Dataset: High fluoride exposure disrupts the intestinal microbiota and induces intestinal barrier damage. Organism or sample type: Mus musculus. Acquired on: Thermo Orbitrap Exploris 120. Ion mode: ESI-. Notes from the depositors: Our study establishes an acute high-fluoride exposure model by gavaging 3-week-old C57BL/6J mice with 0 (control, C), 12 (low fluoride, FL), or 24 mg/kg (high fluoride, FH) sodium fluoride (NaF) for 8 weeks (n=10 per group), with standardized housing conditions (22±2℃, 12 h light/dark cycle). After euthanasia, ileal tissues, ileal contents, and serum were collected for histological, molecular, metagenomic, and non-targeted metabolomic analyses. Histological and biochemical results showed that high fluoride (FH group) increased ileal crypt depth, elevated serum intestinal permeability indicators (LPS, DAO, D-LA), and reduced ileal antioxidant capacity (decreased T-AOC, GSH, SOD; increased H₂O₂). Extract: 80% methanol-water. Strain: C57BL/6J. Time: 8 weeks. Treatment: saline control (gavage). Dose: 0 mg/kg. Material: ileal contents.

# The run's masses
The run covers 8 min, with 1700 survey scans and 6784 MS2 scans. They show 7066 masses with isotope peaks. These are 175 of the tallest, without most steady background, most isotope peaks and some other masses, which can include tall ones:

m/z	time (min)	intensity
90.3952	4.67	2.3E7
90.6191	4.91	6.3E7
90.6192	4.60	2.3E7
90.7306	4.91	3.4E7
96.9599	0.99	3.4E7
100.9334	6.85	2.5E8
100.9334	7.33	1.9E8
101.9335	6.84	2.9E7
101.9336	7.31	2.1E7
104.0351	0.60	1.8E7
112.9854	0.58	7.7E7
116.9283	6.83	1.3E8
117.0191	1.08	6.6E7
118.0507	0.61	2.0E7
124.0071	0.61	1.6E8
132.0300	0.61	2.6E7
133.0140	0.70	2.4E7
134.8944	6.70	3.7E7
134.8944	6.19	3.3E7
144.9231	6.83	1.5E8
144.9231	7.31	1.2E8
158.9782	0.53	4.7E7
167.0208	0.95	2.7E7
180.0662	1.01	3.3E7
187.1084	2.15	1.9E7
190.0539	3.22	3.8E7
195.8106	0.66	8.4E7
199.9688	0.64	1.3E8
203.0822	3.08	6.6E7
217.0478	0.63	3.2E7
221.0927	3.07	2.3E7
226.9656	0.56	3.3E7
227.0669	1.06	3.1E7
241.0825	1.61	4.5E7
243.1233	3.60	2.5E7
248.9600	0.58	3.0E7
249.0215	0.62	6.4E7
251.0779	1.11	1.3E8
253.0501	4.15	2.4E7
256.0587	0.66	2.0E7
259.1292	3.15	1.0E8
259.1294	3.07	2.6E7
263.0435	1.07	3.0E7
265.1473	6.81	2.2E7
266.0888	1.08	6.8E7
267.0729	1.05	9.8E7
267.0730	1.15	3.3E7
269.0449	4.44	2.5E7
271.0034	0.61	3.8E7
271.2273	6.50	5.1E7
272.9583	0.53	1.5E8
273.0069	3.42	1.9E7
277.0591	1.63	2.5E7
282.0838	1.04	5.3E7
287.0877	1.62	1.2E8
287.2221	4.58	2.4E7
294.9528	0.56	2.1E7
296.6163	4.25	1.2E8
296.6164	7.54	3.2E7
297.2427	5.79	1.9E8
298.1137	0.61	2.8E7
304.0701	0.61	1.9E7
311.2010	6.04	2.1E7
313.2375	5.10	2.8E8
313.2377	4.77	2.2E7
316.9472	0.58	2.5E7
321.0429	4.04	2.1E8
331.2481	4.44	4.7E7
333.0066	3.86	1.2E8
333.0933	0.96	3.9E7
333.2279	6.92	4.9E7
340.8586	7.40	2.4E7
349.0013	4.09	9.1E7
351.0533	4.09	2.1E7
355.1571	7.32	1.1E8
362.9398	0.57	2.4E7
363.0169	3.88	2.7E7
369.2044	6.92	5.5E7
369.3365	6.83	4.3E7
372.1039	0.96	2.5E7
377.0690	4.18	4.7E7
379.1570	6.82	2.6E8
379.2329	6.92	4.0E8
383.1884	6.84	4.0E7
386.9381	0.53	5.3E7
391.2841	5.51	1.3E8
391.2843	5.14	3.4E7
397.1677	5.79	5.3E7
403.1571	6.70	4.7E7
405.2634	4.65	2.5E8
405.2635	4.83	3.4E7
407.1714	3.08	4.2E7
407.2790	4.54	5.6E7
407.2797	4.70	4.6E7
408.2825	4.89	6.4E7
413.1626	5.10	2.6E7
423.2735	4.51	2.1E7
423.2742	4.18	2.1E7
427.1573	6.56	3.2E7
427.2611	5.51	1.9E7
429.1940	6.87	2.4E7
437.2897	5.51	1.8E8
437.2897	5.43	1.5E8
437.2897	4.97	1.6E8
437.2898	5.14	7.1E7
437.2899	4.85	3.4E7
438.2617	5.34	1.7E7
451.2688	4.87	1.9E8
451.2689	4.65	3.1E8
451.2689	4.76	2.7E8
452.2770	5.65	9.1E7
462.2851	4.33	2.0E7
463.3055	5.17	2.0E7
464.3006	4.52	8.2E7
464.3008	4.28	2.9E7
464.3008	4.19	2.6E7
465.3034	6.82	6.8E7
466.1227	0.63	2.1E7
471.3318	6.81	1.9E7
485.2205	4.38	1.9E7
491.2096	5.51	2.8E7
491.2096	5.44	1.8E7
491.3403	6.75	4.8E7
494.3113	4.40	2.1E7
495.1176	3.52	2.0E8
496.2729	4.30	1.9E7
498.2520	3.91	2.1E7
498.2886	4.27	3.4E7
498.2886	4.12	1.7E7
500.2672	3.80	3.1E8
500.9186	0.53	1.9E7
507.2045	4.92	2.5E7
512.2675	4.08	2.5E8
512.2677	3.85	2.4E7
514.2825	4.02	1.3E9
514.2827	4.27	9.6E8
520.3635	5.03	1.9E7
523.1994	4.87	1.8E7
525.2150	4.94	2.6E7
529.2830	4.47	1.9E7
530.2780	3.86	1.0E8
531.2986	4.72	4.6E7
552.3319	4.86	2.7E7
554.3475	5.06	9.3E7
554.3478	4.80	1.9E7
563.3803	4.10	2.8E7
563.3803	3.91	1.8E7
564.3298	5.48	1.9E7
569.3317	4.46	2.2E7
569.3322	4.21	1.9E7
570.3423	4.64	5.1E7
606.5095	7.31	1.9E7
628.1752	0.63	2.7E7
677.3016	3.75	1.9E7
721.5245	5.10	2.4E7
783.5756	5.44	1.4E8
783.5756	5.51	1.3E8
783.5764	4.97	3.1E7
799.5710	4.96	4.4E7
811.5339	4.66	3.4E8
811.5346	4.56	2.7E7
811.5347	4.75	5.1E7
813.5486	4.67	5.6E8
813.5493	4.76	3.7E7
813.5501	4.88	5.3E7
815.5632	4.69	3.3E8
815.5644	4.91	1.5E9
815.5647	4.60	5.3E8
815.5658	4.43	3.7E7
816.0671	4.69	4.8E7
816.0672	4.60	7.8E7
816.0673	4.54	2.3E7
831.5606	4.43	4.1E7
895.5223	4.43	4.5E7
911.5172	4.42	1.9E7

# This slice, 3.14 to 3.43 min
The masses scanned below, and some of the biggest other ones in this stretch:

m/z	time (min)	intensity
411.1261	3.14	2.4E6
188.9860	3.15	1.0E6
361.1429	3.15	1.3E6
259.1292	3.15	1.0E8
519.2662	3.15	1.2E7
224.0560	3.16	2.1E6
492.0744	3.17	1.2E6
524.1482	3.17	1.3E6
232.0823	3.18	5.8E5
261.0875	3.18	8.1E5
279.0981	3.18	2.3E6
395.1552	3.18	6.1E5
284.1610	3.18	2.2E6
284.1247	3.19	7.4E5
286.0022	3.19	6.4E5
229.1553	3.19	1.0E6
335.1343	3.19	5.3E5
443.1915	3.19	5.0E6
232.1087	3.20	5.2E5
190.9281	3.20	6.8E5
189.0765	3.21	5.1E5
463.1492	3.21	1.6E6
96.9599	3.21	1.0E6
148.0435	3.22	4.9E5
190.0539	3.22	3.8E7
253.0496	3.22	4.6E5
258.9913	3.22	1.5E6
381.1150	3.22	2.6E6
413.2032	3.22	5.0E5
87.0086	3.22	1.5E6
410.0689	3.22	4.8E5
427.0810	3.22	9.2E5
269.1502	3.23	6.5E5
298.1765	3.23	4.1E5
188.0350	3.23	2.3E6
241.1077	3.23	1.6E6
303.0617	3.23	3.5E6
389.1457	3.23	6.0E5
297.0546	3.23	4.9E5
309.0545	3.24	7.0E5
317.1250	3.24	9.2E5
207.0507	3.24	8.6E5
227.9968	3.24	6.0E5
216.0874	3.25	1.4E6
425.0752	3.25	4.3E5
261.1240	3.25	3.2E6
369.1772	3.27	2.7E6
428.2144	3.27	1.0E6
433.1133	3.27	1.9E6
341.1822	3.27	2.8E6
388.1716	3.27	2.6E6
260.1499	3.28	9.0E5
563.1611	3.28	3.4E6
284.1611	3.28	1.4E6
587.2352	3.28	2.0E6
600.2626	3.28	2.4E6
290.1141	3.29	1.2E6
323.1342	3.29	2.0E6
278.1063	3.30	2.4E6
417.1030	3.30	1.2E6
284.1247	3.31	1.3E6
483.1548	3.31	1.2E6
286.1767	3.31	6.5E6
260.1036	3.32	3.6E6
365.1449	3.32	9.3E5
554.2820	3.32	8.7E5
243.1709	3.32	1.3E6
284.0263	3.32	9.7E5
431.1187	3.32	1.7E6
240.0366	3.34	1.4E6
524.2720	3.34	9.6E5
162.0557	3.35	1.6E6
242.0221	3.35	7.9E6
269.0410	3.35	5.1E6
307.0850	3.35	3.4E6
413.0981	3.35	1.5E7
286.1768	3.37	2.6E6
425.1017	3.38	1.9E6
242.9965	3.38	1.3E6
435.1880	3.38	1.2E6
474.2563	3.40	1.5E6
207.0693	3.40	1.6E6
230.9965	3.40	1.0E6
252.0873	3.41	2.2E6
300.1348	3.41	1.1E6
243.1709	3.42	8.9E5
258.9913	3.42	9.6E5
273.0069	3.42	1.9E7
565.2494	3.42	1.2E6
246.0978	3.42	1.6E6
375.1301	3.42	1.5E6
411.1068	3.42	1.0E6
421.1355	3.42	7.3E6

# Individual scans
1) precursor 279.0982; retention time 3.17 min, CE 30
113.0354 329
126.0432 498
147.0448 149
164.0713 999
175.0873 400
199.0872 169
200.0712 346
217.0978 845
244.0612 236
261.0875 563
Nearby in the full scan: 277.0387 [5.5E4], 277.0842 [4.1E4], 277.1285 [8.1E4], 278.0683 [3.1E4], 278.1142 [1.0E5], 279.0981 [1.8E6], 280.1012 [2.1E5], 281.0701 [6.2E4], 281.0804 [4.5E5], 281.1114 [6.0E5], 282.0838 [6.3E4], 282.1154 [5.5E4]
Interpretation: Putatively Asp-Phe (C13H16N2O5, [M-H]-): NC(CC(=O)O)C(O)=NC(Cc1ccccc1)C(=O)O.
Peaks:
  261.0875 C13H13N2O4- (loss of H2O)
  244.0612 C13H10NO4- (loss of H2O + NH3)
  217.0978 C12H13N2O2- (loss of CH2O3)
  200.0712 C12H10NO2- (loss of CH5NO3)
  199.0872 C12H11N2O- (loss of CH4O4)
  175.0873 C10H11N2O-
  164.0713 C9H10NO2-
  147.0448 C9H7O2- (piece *C(Cc1ccccc1)C(=O)O)
  126.0432 C5H6N2O2-•
  113.0354 C4H5N2O2-

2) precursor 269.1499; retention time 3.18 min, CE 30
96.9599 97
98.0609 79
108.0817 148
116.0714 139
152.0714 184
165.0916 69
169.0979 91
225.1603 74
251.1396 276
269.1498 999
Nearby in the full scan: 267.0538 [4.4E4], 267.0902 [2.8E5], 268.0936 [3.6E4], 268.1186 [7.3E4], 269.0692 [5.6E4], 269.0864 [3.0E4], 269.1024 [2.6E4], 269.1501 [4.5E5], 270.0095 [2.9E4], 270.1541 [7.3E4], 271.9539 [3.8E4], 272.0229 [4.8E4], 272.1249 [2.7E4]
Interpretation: Ion C13H21N2O4-, likely [M-H]- of C13H22N2O4; structure open. Estimated probability 0.97.
Peaks:
  269.1498 precursor
  251.1396 C13H19N2O3- (loss of H2O)
  225.1603 C12H21N2O2- (loss of CO2)
  169.0979 C8H13N2O2-
  165.0916 C10H13O2-
  152.0714 C8H10NO2-
  116.0714 C5H10NO2-
  108.0817 C7H10N-
  98.0609 C5H8NO-
Structure candidates for C13H22N2O4 [M-H]-, most likely first:
  O=C(O)CCCCN=CCC=NCCCCC(=O)O (in silico): 0.12
  CC(CCC(=O)O)N=CC=CNC(C)CCC(=O)O (in silico): 0.03
  other: 0.85

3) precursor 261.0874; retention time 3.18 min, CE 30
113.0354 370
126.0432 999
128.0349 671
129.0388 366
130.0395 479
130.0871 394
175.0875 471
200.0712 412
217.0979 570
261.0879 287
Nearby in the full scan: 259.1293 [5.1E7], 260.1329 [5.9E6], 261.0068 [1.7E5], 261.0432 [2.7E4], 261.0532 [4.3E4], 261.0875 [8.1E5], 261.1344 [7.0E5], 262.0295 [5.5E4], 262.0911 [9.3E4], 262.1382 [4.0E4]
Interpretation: Appears at about the same time as scan 1, and the two masses fit one molecule, C13H16N2O5, as [M-H]- there and [M-H-H2O]- here. The ion is then C13H13N2O4-.
Peaks:
  261.0879 precursor
  217.0979 C12H13N2O2- (loss of CO2)
  200.0712 C12H10NO2- (loss of CH3NO2)
  175.0875 C10H11N2O- (loss of C3H2O3)
  128.0349 C5H6NO3-
  126.0432 C5H6N2O2-•
  113.0354 C4H5N2O2-
Structure candidates for C13H14N2O4 [M-H]-, most likely first:
  O=C(O)CC1NC(=O)C(Cc2ccccc2)NC1=O: 0.38
  2-(3-amino-2,5-dioxopyrrolidin-1-yl)-3-phenylpropanoic acid, NC1CC(=O)N(C(Cc2ccccc2)C(=O)O)C1=O: 0.06
  other: 0.56

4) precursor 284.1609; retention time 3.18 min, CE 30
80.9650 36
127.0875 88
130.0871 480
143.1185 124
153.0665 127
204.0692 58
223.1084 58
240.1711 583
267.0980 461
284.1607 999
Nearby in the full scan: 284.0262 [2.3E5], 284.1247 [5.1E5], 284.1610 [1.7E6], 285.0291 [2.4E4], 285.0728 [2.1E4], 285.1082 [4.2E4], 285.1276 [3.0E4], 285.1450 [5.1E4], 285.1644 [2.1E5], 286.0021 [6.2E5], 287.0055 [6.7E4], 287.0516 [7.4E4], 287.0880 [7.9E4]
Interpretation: Ion formula C13H22N3O4-; adduct and structure open. Estimated probability 1.00.
Peaks:
  284.1607 precursor
  240.1711 C12H22N3O2- (loss of CO2)
  223.1084 C11H15N2O3- (loss of C2H7NO)
  153.0665 C7H9N2O2-
  143.1185 C7H15N2O-
  130.0871 C6H12NO2-
  127.0875 C6H11N2O-

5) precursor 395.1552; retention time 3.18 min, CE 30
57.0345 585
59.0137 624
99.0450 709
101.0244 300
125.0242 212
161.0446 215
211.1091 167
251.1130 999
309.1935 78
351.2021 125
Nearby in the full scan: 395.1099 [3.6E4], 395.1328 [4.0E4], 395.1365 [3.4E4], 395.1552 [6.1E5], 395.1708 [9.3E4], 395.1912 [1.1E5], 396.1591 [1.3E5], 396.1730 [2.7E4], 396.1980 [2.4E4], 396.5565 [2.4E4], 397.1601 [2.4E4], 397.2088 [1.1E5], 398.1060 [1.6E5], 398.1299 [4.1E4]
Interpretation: Ion C16H27O11-, likely [M-H]- of C16H28O11; structure open. Estimated probability 0.96.
Peaks:
  251.1130 C10H19O7-
  161.0446 C6H9O5-
  125.0242 C6H5O3-
  101.0244 C4H5O3-
  99.0450 C5H7O2-
  59.0137 C2H3O2-
  57.0345 C3H5O-
Structure candidates for C16H28O11 [M-H]-, most likely first:
  CC(O)C(C)OC1OC(COC(=O)CC(C)(O)CC(=O)O)C(O)C(O)C1O (in silico): 0.12
  other: 0.88

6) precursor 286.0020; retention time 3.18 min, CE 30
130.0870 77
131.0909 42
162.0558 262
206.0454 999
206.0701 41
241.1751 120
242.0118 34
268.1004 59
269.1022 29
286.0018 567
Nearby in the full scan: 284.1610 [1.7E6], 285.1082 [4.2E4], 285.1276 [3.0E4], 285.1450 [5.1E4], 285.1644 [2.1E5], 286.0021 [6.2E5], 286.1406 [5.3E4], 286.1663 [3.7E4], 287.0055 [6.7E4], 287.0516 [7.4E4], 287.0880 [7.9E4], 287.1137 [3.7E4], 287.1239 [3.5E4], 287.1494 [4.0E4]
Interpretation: Ion C10H8NO7S-, likely [M+HCOO]- of C9H7NO5S; structure open. This ion alone may not settle the call. Estimated probability 0.81.
Peaks:
  286.0018 precursor
  206.0454 C10H8NO4- (loss of SO3)
  162.0558 C9H8NO2-

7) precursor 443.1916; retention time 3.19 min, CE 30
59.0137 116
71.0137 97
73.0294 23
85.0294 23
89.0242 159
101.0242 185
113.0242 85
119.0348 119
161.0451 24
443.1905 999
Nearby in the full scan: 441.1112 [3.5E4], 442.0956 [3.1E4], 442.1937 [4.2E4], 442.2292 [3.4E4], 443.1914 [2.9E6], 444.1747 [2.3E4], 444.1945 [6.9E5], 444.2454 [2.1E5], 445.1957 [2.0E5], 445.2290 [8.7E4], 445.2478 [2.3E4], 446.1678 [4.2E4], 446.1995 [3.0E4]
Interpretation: Ion C21H31O10-, likely [M-H]- of C21H32O10; structure open. Estimated probability 0.97. Likely class: Prenol lipids.
Peaks:
  443.1905 precursor
  161.0451 C6H9O5-
  119.0348 C4H7O4-
  113.0242 C5H5O3-
  101.0242 C4H5O3-
  89.0242 C3H5O3-
  85.0294 C4H5O2-
  73.0294 C3H5O2-
  71.0137 C3H3O2-
  59.0137 C2H3O2-
Structure candidates for C21H32O10 [M-H]-, most likely first:
  dihydrophaseic acid 4-O-glucoside, CC(C=CC1(O)C2(C)COC1(C)CC(OC1OC(CO)C(O)C(O)C1O)C2)=CC(=O)O: 0.16
  other: 0.84

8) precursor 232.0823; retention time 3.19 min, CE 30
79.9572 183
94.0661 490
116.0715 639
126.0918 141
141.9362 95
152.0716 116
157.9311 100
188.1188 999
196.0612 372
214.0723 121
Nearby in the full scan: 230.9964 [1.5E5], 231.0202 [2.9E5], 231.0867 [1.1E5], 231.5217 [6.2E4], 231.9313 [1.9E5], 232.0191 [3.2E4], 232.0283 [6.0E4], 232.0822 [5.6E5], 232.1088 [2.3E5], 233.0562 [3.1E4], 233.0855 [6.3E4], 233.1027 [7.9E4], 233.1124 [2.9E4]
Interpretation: Ion formula C9H14NO6-; adduct and structure open. Estimated probability 1.00. The spectrum may be mixed.
Peaks:
  214.0723 C9H12NO5- (loss of H2O)
  196.0612 C9H10NO4- (loss of 2 H2O)
  152.0716 C8H10NO2- (loss of CH4O4)
  126.0918 C7H12NO-
  116.0715 C5H10NO2-
  94.0661 C6H8N-

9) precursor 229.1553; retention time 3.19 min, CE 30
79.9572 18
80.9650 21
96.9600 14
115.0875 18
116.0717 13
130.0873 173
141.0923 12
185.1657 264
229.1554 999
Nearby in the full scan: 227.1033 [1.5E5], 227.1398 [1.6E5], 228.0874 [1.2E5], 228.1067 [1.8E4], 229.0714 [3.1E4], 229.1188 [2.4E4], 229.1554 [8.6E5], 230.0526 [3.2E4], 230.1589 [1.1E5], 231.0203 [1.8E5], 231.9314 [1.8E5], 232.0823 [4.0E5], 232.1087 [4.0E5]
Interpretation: Ion C11H21N2O3-, likely [M-H]- of C11H22N2O3; structure open. Estimated probability 0.99. Likely class: Carboxylic acids and derivatives.
Peaks:
  229.1554 precursor
  185.1657 C10H21N2O- (loss of CO2)
  141.0923 C8H13O2- (loss of C3H8N2O)
  130.0873 C6H12NO2- (loss of C5H9NO)
  116.0717 C5H10NO2-
  115.0875 C5H11N2O-
Structure candidates for C11H22N2O3 [M-H]-, most likely first:
  Valylleucine, CC(C)CC(NC(=O)C(N)C(C)C)C(=O)O: 0.19
  ValylIsoleucine, CCC(C)C(NC(=O)C(N)C(C)C)C(=O)O: 0.10
  other: 0.71

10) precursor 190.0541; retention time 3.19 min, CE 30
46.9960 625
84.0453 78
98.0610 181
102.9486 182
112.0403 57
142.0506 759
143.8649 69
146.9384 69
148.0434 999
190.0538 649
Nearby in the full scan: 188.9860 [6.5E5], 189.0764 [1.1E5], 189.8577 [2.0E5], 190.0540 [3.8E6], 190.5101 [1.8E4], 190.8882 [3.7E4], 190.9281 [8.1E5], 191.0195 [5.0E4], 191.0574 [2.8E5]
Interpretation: N-acetyl-dl-methionine, C7H13NO3S, [M-H]-, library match (level 2). SMILES N(C(C)=O)C(CCSC)C(=O)O.
Peaks:
  190.0538 precursor
  148.0434 C5H10NO2S- (loss of C2H2O)
  142.0506 C6H8NO3- (loss of CH4S)
  112.0403 C5H6NO2- (loss of C2H6OS)
  98.0610 C5H8NO- (loss of C2H4O2S)
  84.0453 C4H6NO-
  46.9960 CH3S-

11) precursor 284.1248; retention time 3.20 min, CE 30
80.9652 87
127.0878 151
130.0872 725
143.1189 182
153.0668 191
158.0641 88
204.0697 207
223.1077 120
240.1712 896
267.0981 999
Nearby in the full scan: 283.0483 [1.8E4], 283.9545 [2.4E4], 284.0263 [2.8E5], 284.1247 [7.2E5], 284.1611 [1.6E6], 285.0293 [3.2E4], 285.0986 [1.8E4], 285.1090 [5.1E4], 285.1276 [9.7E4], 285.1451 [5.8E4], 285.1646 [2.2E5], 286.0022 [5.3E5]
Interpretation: Best ion formula, uncertain: C12H18N3O5-. Estimated probability 0.68. The spectrum may be mixed.
Peaks:
  267.0981 C12H15N2O5- (loss of NH3)
  223.1077 C11H15N2O3- (loss of CH3NO2)
  153.0668 C7H9N2O2-
  143.1189 C7H15N2O-
  130.0872 C6H12NO2-
  127.0878 C6H11N2O-

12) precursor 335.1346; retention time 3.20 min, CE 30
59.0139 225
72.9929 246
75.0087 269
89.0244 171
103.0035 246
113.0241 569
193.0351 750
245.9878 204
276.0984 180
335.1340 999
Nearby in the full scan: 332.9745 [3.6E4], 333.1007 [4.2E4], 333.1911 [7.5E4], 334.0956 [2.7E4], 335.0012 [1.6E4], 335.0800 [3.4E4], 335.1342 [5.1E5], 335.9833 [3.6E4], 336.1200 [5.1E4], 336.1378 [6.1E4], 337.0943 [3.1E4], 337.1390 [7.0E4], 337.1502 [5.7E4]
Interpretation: Ion C14H23O9-, likely [M-H]- of C14H24O9; structure open. Estimated probability 0.98.
Peaks:
  335.1340 precursor
  193.0351 C6H9O7-
  113.0241 C5H5O3-
  103.0035 C3H3O4-
  89.0244 C3H5O3-
  75.0087 C2H3O3-
  72.9929 C2HO3-
  59.0139 C2H3O2-

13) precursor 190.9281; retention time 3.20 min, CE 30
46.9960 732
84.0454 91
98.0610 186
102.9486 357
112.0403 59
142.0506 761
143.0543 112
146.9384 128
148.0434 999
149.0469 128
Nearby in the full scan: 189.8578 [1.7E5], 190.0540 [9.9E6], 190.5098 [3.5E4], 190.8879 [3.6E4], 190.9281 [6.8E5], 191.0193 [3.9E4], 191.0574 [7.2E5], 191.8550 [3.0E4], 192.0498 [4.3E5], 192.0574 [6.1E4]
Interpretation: Reads as inorganic or metal-containing ion. A better scan would help confirm this. Estimated probability 0.78. The spectrum may be mixed.

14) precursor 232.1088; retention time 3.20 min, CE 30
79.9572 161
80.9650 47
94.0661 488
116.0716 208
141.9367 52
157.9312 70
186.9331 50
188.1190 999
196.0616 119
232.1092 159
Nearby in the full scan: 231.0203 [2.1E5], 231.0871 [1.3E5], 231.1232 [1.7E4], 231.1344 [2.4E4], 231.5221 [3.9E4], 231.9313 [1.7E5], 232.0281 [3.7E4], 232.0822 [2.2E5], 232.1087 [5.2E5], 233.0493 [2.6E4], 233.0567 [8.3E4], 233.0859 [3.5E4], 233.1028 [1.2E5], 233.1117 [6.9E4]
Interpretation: Ion C12H14N3O2-, likely [M-H]- of C12H15N3O2; structure open. Estimated probability 0.93.
Peaks:
  232.1092 precursor
  188.1190 C11H14N3- (loss of CO2)
  116.0716 C5H10NO2-
  94.0661 C6H8N-

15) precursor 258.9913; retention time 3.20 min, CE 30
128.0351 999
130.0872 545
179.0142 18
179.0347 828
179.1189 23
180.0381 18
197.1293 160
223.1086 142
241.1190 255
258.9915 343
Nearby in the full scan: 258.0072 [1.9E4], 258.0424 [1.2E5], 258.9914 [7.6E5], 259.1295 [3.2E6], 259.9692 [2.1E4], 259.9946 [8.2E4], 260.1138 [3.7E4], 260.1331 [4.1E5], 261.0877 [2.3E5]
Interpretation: Ion C9H7O7S-, likely [M-H]- of C9H8O7S; structure open. Some main peaks are unassigned, so the spectrum may be mixed. The spectrum may be mixed.

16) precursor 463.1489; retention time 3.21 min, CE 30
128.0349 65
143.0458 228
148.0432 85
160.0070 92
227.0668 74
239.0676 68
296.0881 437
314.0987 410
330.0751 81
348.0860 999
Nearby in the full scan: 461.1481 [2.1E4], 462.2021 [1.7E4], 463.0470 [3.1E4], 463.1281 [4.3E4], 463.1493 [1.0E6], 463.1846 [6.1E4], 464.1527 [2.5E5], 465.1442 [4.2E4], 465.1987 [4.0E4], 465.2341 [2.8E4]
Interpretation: Tentative formulas, best first: C17H27N4O9S- 0.18.

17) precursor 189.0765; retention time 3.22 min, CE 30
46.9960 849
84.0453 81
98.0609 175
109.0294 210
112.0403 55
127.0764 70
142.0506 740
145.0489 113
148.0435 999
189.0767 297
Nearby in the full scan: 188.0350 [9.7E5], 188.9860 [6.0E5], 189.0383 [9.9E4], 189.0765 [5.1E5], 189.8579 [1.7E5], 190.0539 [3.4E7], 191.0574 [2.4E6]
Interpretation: Best ion formula, uncertain: C8H13O5-. A better scan would help confirm this. Some main peaks are unassigned, so the spectrum may be mixed. The spectrum may be mixed.

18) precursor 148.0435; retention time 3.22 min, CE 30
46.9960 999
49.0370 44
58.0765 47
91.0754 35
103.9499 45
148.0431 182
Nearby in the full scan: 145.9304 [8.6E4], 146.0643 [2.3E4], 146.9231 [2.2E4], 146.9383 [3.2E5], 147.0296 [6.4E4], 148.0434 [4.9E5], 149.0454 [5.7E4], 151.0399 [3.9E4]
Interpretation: Appears at about the same time as scan 10, whose fragments include this mass, so it may be a piece broken off in the ion source. Without that clue: Ion C5H10NO2S-, likely [M-H]- of C5H11NO2S; structure open. Estimated probability 0.72.
Peaks:
  148.0431 precursor
  46.9960 CH3S-
Structure candidates for C5H11NO2S [M-H]-, most likely first:
  Methionine, CSCCC(N)C(=O)O: 0.48
  other: 0.52

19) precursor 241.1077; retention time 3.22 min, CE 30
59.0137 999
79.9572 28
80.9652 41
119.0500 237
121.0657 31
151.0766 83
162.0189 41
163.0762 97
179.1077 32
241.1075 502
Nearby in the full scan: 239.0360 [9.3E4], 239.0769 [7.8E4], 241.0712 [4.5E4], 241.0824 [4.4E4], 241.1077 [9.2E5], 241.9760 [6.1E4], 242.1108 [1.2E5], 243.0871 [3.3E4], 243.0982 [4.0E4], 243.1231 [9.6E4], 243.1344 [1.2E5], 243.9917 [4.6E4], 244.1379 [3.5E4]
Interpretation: Ion formula C12H17O5-; adduct and structure open. Estimated probability 0.99.
Peaks:
  241.1075 precursor
  163.0762 C10H11O2- (loss of C2H6O3)
  151.0766 C9H11O2- (loss of C3H6O3)
  119.0500 C8H7O-
  59.0137 C2H3O2-

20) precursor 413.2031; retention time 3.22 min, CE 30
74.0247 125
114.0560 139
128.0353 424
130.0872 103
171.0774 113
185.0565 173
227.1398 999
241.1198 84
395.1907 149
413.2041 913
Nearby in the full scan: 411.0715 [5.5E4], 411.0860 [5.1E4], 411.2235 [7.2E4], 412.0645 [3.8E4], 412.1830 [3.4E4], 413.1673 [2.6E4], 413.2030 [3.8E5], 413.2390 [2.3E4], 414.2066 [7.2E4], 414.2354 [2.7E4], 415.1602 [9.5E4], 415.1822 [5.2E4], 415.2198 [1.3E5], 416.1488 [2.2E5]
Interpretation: Best ion formula, uncertain: C18H29N4O7-. Estimated probability 0.90.
Peaks:
  413.2041 precursor
  241.1198 C11H17N2O4-
  227.1398 C11H19N2O3-
  185.0565 C7H9N2O4-
  171.0774 C7H11N2O3-
  130.0872 C6H12NO2-
  128.0353 C5H6NO3-
  114.0560 C5H8NO2-
  74.0247 C2H4NO2-
Structure candidates for C18H30N4O7 [M-H]-, most likely first:
  CCC(C)C(NC(=O)C1CCCN1C(=O)CNC(=O)C(N)CCC(=O)O)C(=O)O (in silico): 0.04
  CC(C)CC(NC(=O)C1CCCN1C(=O)C(CCC(=O)O)NC(=O)CN)C(=O)O (in silico): 0.03
  CC(C)CC(NC(=O)C1CCCN1C(=O)CNC(=O)C(N)CCC(=O)O)C(=O)O (in silico): 0.03
  other: 0.90

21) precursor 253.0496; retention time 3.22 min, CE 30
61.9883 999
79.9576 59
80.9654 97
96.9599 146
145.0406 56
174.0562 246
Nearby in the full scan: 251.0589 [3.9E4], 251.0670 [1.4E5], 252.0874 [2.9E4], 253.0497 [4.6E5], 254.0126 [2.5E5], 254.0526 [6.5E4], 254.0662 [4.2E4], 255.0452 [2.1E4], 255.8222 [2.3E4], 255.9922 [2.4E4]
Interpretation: Elutes with scan 10, and the two masses fit one molecule, C7H13NO3S, as [M-H]- there and [M+NO3]- here. That would make the ion C7H13N2O6S-.
Peaks:
  96.9599 HO4S-
  80.9654 HO3S-

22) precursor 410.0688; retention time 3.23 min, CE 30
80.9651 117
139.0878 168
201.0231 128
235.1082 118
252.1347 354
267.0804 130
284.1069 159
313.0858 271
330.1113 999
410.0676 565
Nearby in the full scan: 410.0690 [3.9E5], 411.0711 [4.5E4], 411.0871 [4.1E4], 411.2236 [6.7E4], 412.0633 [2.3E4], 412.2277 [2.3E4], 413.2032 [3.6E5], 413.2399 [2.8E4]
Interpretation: Neutral losses: SO3 to 330.1113. Tentative formulas, best first: C13H20N3O8S2- 0.76. The first would be C13H21N3O8S2 as [M-H]-. Under C13H20N3O8S2-: fragment formulas: 330.1113 C13H20N3O5S-, 313.0858 C13H17N2O5S-, 284.1069 C12H18N3O3S-, 267.0804 C12H15N2O3S-, 252.1347 C12H18N3O3-, 235.1082 C12H15N2O3-, 201.0231 C8H9O4S-, 139.0878 C7H11N2O-, 80.9651 HO3S-.

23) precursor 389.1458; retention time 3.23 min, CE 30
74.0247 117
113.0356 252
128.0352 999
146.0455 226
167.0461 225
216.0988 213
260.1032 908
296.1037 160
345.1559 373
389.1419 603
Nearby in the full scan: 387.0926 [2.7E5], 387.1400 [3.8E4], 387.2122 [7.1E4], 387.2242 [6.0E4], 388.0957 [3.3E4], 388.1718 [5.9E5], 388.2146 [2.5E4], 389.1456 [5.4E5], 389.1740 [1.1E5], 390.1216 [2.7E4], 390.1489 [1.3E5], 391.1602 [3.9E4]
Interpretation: Neutral losses: CO2 to 345.1559, C5H7NO3 to 260.1032. Tentative formulas, best first: C18H21N4O6- 0.79. The first would be C18H22N4O6 as [M-H]-. Under C18H21N4O6-: peaks explained: 345.1559 C17H21N4O4-, 296.1037 C16H14N3O3-, 260.1032 C13H14N3O3-, 216.0988 C8H14N3O4-, 167.0461 C7H7N2O3-, 146.0455 C5H8NO4-, 128.0352 C5H6NO3-, 113.0356 C4H5N2O2-, 74.0247 C2H4NO2-.

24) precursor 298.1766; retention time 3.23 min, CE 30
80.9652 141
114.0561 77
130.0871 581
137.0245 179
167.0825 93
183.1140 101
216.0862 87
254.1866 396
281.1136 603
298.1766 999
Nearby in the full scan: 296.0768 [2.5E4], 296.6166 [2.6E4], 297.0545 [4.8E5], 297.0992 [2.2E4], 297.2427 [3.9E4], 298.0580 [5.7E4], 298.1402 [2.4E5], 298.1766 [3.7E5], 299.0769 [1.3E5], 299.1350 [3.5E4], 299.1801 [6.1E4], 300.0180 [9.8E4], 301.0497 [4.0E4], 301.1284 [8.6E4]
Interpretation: Ion C14H24N3O4-, likely [M-H]- of C14H25N3O4; structure open. A better scan would help confirm this. Estimated probability 0.92.
Peaks:
  298.1766 precursor
  254.1866 C13H24N3O2- (loss of CO2)
  183.1140 C9H15N2O2-
  167.0825 C8H11N2O2-
  137.0245 C7H5O3-
  130.0871 C6H12NO2-
  114.0561 C5H8NO2-

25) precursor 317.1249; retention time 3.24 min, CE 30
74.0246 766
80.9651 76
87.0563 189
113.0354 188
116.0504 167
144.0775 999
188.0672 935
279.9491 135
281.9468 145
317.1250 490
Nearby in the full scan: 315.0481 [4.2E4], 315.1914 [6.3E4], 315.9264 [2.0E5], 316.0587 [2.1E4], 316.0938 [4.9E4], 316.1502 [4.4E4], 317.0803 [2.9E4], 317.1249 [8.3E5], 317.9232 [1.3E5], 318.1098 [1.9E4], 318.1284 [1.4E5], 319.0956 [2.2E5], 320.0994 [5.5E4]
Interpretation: Tentatively NCC(=O)NC(Cc1c[nH]c2ccccc12)C(=O)NCC(=O)O or a related isomer (C15H18N4O4, [M-H]-). Estimated probability 0.52. Likely class: Carboxylic acids and derivatives.
Peaks:
  317.1250 precursor
  188.0672 C6H10N3O4-
  144.0775 C5H10N3O2-
  116.0504 C8H6N-
  113.0354 C4H5N2O2-
  87.0563 C3H7N2O-
  74.0246 C2H4NO2-

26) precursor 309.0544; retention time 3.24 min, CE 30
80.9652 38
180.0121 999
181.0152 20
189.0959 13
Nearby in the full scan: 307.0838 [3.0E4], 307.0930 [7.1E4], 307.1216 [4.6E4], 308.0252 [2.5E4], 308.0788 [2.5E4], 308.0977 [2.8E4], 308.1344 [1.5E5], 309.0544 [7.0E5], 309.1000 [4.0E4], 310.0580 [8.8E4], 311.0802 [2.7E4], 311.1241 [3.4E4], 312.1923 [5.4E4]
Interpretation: Best ion formula, uncertain: C13H13N2O5S-. Estimated probability 0.68.
Peaks:
  180.0121 C8H6NO2S-

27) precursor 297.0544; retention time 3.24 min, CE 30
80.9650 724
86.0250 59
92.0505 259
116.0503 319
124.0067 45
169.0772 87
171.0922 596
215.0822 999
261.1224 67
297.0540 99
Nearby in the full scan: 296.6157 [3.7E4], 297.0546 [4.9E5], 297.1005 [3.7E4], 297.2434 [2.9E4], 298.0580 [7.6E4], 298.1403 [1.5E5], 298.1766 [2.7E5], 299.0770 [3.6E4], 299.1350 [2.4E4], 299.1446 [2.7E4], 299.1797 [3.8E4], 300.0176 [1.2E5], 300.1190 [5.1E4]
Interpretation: Formula C12H14N2O5S ([M-H]-), rings plus double bonds: 7. No structure assigned.
Peaks:
  297.0540 precursor
  215.0822 C12H11N2O2- (loss of H2O3S)
  171.0922 C11H11N2-
  169.0772 C11H9N2-
  124.0067 C2H6NO3S-
  116.0503 C8H6N-
  92.0505 C6H6N-
  86.0250 C3H4NO2-
  80.9650 HO3S-

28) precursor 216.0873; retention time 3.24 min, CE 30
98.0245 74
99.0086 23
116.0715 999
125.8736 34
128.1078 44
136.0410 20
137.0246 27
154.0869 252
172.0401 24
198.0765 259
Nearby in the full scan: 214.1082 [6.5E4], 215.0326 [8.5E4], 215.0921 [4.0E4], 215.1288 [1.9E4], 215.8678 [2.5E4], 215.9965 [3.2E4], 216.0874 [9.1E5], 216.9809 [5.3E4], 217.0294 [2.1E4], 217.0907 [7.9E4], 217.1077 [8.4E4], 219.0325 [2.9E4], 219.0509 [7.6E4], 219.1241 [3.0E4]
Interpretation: [M-H]- of C9H15NO5; best candidate, uncertain: 2-(3-carboxypropanoylamino)-3-methylbutanoic acid, CC(C)C(NC(=O)CCC(=O)O)C(=O)O. Estimated probability 0.68. Likely class: Carboxylic acids and derivatives.
Peaks:
  198.0765 C9H12NO4- (loss of H2O)
  154.0869 C8H12NO2- (loss of CH2O3)
  128.1078 C7H14NO- (loss of C2O4)
  116.0715 C5H10NO2-
  98.0245 C4H4NO2-
Structure candidates for C9H15NO5 [M-H]-, most likely first:
  2-(3-carboxypropanoylamino)-3-methylbutanoic acid, CC(C)C(NC(=O)CCC(=O)O)C(=O)O: 0.68
  N-(3-carboxypropanoyl)-norvaline, CCCC(NC(=O)CCC(=O)O)C(=O)O: 0.08
  other: 0.24

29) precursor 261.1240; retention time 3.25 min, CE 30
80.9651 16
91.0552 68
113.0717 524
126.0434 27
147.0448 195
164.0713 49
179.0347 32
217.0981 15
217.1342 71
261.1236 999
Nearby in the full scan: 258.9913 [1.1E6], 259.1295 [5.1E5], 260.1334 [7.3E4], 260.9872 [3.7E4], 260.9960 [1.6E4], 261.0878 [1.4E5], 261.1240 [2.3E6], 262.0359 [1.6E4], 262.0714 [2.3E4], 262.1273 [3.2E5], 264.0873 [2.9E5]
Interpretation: Ion formula C14H17N2O3-; adduct and structure open. Estimated probability 1.00. Likely class: Carboxylic acids and derivatives.
Peaks:
  261.1236 precursor
  217.1342 C13H17N2O- (loss of CO2)
  164.0713 C9H10NO2- (loss of C5H7NO)
  147.0448 C9H7O2-
  113.0717 C5H9N2O-
  91.0552 C7H7-

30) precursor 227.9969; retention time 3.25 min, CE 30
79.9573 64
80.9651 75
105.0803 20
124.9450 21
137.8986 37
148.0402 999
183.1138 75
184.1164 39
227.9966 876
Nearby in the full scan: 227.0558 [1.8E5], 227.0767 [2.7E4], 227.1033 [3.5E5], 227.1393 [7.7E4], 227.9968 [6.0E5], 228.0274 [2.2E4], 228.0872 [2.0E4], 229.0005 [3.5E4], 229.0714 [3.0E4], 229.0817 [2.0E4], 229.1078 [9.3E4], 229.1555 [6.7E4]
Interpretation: Ion C8H6NO5S-, likely [M-H]- of C8H7NO5S; structure open. Estimated probability 0.98.
Peaks:
  227.9966 precursor
  148.0402 C8H6NO2- (loss of SO3)
  80.9651 HO3S-
Structure candidates for C8H7NO5S [M-H]-, most likely first:
  (2-oxo-1,3-dihydroindol-5-yl) hydrogen sulfate, O=C1Cc2cc(OS(=O)(=O)O)ccc2N1: 0.24
  (5-hydroxy-1H-indol-6-yl) hydrogen sulfate, O=S(=O)(O)Oc1cc2[nH]ccc2cc1O: 0.06
  5,6-dihydroxyindole-1-sulfonic acid, O=S(=O)(O)n1ccc2cc(O)c(O)cc21: 0.05
  other: 0.65

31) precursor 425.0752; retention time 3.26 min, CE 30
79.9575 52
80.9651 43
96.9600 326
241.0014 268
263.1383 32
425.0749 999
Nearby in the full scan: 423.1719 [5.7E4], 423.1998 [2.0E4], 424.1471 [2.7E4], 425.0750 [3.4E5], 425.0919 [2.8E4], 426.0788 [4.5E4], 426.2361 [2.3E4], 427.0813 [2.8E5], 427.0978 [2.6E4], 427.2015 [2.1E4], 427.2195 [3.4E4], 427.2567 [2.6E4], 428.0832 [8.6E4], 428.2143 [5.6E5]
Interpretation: Ion C15H21O12S-, likely [M-H]- of C15H22O12S; structure open. Estimated probability 0.98. Likely class: Organooxygen compounds.
Peaks:
  425.0749 precursor
  241.0014 C6H9O8S-
  96.9600 HO4S-
  80.9651 HO3S-
Structure candidates for C15H22O12S [M-H]-, most likely first:
  COc1cc(OC2OC(COS(=O)(=O)O)C(O)C(O)C2O)cc(OC)c1OC: 0.31
  other: 0.69

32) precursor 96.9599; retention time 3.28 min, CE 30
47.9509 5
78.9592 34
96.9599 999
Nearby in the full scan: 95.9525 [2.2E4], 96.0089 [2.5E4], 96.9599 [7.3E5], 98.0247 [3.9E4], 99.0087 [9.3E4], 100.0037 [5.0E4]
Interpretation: Ion formula HO4S-; adduct and structure open. May be an in-source fragment.

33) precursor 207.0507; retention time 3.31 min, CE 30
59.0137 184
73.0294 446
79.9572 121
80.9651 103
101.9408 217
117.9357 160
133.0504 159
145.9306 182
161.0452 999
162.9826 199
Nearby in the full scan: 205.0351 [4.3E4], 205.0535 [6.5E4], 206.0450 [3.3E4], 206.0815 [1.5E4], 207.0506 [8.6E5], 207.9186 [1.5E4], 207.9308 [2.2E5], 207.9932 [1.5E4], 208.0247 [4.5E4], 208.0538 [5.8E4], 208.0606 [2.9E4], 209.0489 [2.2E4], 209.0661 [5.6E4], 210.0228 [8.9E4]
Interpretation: Ion formula C7H11O7-; adduct and structure open. Estimated probability 1.00.
Peaks:
  161.0452 C6H9O5- (loss of CH2O2)
  133.0504 C5H9O4- (loss of C2H2O3)
  73.0294 C3H5O2-
  59.0137 C2H3O2-

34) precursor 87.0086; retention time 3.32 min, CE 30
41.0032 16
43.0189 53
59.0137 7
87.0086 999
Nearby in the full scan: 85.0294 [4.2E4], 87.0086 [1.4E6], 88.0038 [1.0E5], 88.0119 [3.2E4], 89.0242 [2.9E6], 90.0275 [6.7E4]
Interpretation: Ion formula C3H3O3-; adduct and structure open. May be an in-source fragment. Estimated probability 1.00.
Peaks:
  87.0086 precursor
  59.0137 C2H3O2- (loss of CO)
  43.0189 C2H3O- (loss of CO2)
  41.0032 C2HO- (loss of CH2O2)

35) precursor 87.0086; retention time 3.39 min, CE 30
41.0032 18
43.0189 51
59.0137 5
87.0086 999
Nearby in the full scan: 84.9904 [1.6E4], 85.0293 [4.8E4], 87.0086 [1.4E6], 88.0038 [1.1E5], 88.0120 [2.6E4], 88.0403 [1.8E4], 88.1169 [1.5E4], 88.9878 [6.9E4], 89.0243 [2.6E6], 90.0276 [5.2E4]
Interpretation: Ion formula C3H3O3-; adduct and structure open. Estimated probability 1.00.
Peaks:
  87.0086 precursor
  59.0137 C2H3O2- (loss of CO)
  43.0189 C2H3O- (loss of CO2)
  41.0032 C2HO- (loss of CH2O2)

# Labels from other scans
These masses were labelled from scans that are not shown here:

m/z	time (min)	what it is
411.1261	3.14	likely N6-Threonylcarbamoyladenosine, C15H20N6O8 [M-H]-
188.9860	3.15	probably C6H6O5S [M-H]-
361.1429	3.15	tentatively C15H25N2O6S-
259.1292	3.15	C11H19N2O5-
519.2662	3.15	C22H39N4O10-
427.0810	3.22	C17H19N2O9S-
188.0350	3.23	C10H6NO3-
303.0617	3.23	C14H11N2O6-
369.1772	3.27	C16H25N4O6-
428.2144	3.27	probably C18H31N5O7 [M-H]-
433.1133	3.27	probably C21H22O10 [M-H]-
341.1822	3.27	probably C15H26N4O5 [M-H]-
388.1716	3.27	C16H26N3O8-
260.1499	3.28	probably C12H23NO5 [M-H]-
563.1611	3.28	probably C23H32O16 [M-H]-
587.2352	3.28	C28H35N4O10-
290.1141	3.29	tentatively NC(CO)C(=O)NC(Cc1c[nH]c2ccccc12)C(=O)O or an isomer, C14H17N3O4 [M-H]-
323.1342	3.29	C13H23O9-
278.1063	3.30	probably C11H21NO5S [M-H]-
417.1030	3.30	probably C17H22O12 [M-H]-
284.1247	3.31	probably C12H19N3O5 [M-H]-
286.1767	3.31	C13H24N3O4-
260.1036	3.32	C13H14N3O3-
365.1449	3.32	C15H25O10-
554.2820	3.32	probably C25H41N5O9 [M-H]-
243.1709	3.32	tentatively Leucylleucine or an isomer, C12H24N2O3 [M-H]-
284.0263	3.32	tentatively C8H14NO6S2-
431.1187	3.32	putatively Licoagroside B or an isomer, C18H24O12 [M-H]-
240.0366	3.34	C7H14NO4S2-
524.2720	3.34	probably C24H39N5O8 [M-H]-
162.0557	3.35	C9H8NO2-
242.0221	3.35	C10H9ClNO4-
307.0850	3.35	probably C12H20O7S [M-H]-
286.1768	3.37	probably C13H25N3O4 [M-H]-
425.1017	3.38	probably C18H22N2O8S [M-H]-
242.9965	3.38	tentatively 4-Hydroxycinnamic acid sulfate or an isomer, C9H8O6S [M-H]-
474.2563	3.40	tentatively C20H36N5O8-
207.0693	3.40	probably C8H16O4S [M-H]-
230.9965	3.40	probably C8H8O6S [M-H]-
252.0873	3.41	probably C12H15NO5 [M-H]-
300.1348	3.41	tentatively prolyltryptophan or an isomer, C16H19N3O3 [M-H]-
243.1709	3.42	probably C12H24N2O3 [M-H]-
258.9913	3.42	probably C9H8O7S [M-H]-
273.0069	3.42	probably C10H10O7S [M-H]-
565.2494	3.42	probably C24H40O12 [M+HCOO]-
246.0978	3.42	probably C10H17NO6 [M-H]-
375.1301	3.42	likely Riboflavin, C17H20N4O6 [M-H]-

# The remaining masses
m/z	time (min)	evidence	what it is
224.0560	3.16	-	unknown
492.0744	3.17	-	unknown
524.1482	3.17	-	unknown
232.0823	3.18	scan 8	C9H14NO6- (the spectrum may be mixed)
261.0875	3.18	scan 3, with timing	probably [M-H-H2O]- of the molecule that gives 279.0981 (putatively Asp-Phe)
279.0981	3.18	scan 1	putatively Asp-Phe, C13H16N2O5 [M-H]-
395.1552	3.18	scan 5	probably C16H28O11 [M-H]-
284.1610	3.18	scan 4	C13H22N3O4-
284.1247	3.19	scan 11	tentatively C12H18N3O5- (the spectrum may be mixed)
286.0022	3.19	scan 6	probably C9H7NO5S [M+HCOO]-
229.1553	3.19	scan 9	probably C11H22N2O3 [M-H]-
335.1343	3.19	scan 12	probably C14H24O9 [M-H]-
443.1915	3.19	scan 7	probably C21H32O10 [M-H]-
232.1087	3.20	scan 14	probably C12H15N3O2 [M-H]-
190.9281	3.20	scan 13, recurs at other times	probably an inorganic or metal-containing ion (perhaps background, or a peak's tail)
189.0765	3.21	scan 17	tentatively C8H13O5- (the spectrum may be mixed)
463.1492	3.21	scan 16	unknown
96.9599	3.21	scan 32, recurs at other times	probably HO4S- (perhaps background, or a peak's tail)
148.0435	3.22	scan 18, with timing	C5H10NO2S-, probably an in-source fragment of the molecule that gives 190.0539 (putatively N-acetyl-dl-methionine)
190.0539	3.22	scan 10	putatively N-acetyl-dl-methionine, C7H13NO3S [M-H]-
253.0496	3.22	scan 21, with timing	probably [M+NO3]- of the molecule that gives 190.0539 (putatively N-acetyl-dl-methionine)
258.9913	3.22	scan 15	probably C9H8O7S [M-H]- (the spectrum may be mixed)
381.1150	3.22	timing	probably [2M-H]- of the molecule that gives 190.0539 (putatively N-acetyl-dl-methionine)
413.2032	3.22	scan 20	tentatively C18H29N4O7-
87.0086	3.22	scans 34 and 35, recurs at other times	C3H3O3- (perhaps background, or a peak's tail)
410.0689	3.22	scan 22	unknown
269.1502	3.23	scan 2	probably C13H22N2O4 [M-H]-
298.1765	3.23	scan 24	probably C14H25N3O4 [M-H]-
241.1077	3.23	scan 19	C12H17O5-
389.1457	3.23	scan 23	unknown
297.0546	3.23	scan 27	probably C12H14N2O5S [M-H]-
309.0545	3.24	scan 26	tentatively C13H13N2O5S-
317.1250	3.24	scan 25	tentatively NCC(=O)NC(Cc1c[nH]c2ccccc12)C(=O)NCC(=O)O or an isomer, C15H18N4O4 [M-H]-
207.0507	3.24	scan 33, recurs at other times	C7H11O7- (perhaps background, or a peak's tail)
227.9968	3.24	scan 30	probably C8H7NO5S [M-H]-
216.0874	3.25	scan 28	tentatively 2-(3-carboxypropanoylamino)-3-methylbutanoic acid, C9H15NO5 [M-H]-
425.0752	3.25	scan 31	probably C15H22O12S [M-H]-
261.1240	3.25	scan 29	C14H17N2O3-
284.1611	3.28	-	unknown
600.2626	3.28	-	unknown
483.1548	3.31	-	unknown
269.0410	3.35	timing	probably [M+NO3]- of the molecule that gives 242.0221 (C10H9NO4)
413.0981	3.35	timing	probably [2M-H]- of the molecule that gives 242.0221 (C10H9NO4)
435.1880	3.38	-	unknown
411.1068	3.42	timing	probably [M+Cl]- of the molecule that gives 375.1301 (likely Riboflavin)
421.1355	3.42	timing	probably [M+HCOO]- of the molecule that gives 375.1301 (likely Riboflavin)

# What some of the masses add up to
- At 3.18 min, 2 masses probably come from one molecule, putatively Asp-Phe (C13H16N2O5): 279.0981 [M-H]- and 261.0875 [M-H-H2O]-.
- At 3.22 min, 4 masses probably come from one molecule, putatively N-acetyl-dl-methionine (C7H13NO3S): 190.0539 [M-H]-, 253.0496 [M+NO3]-, 381.1150 [2M-H]- and 148.0435 fragment.
- At 3.35 min, 3 masses probably come from one molecule, C10H9NO4: 242.0221 [M+Cl]-, 269.0410 [M+NO3]- and 413.0981 [2M-H]-.
- At 3.42 min, 3 masses probably come from one molecule, likely Riboflavin (C17H20N4O6): 375.1301 [M-H]-, 421.1355 [M+HCOO]- and 411.1068 [M+Cl]-.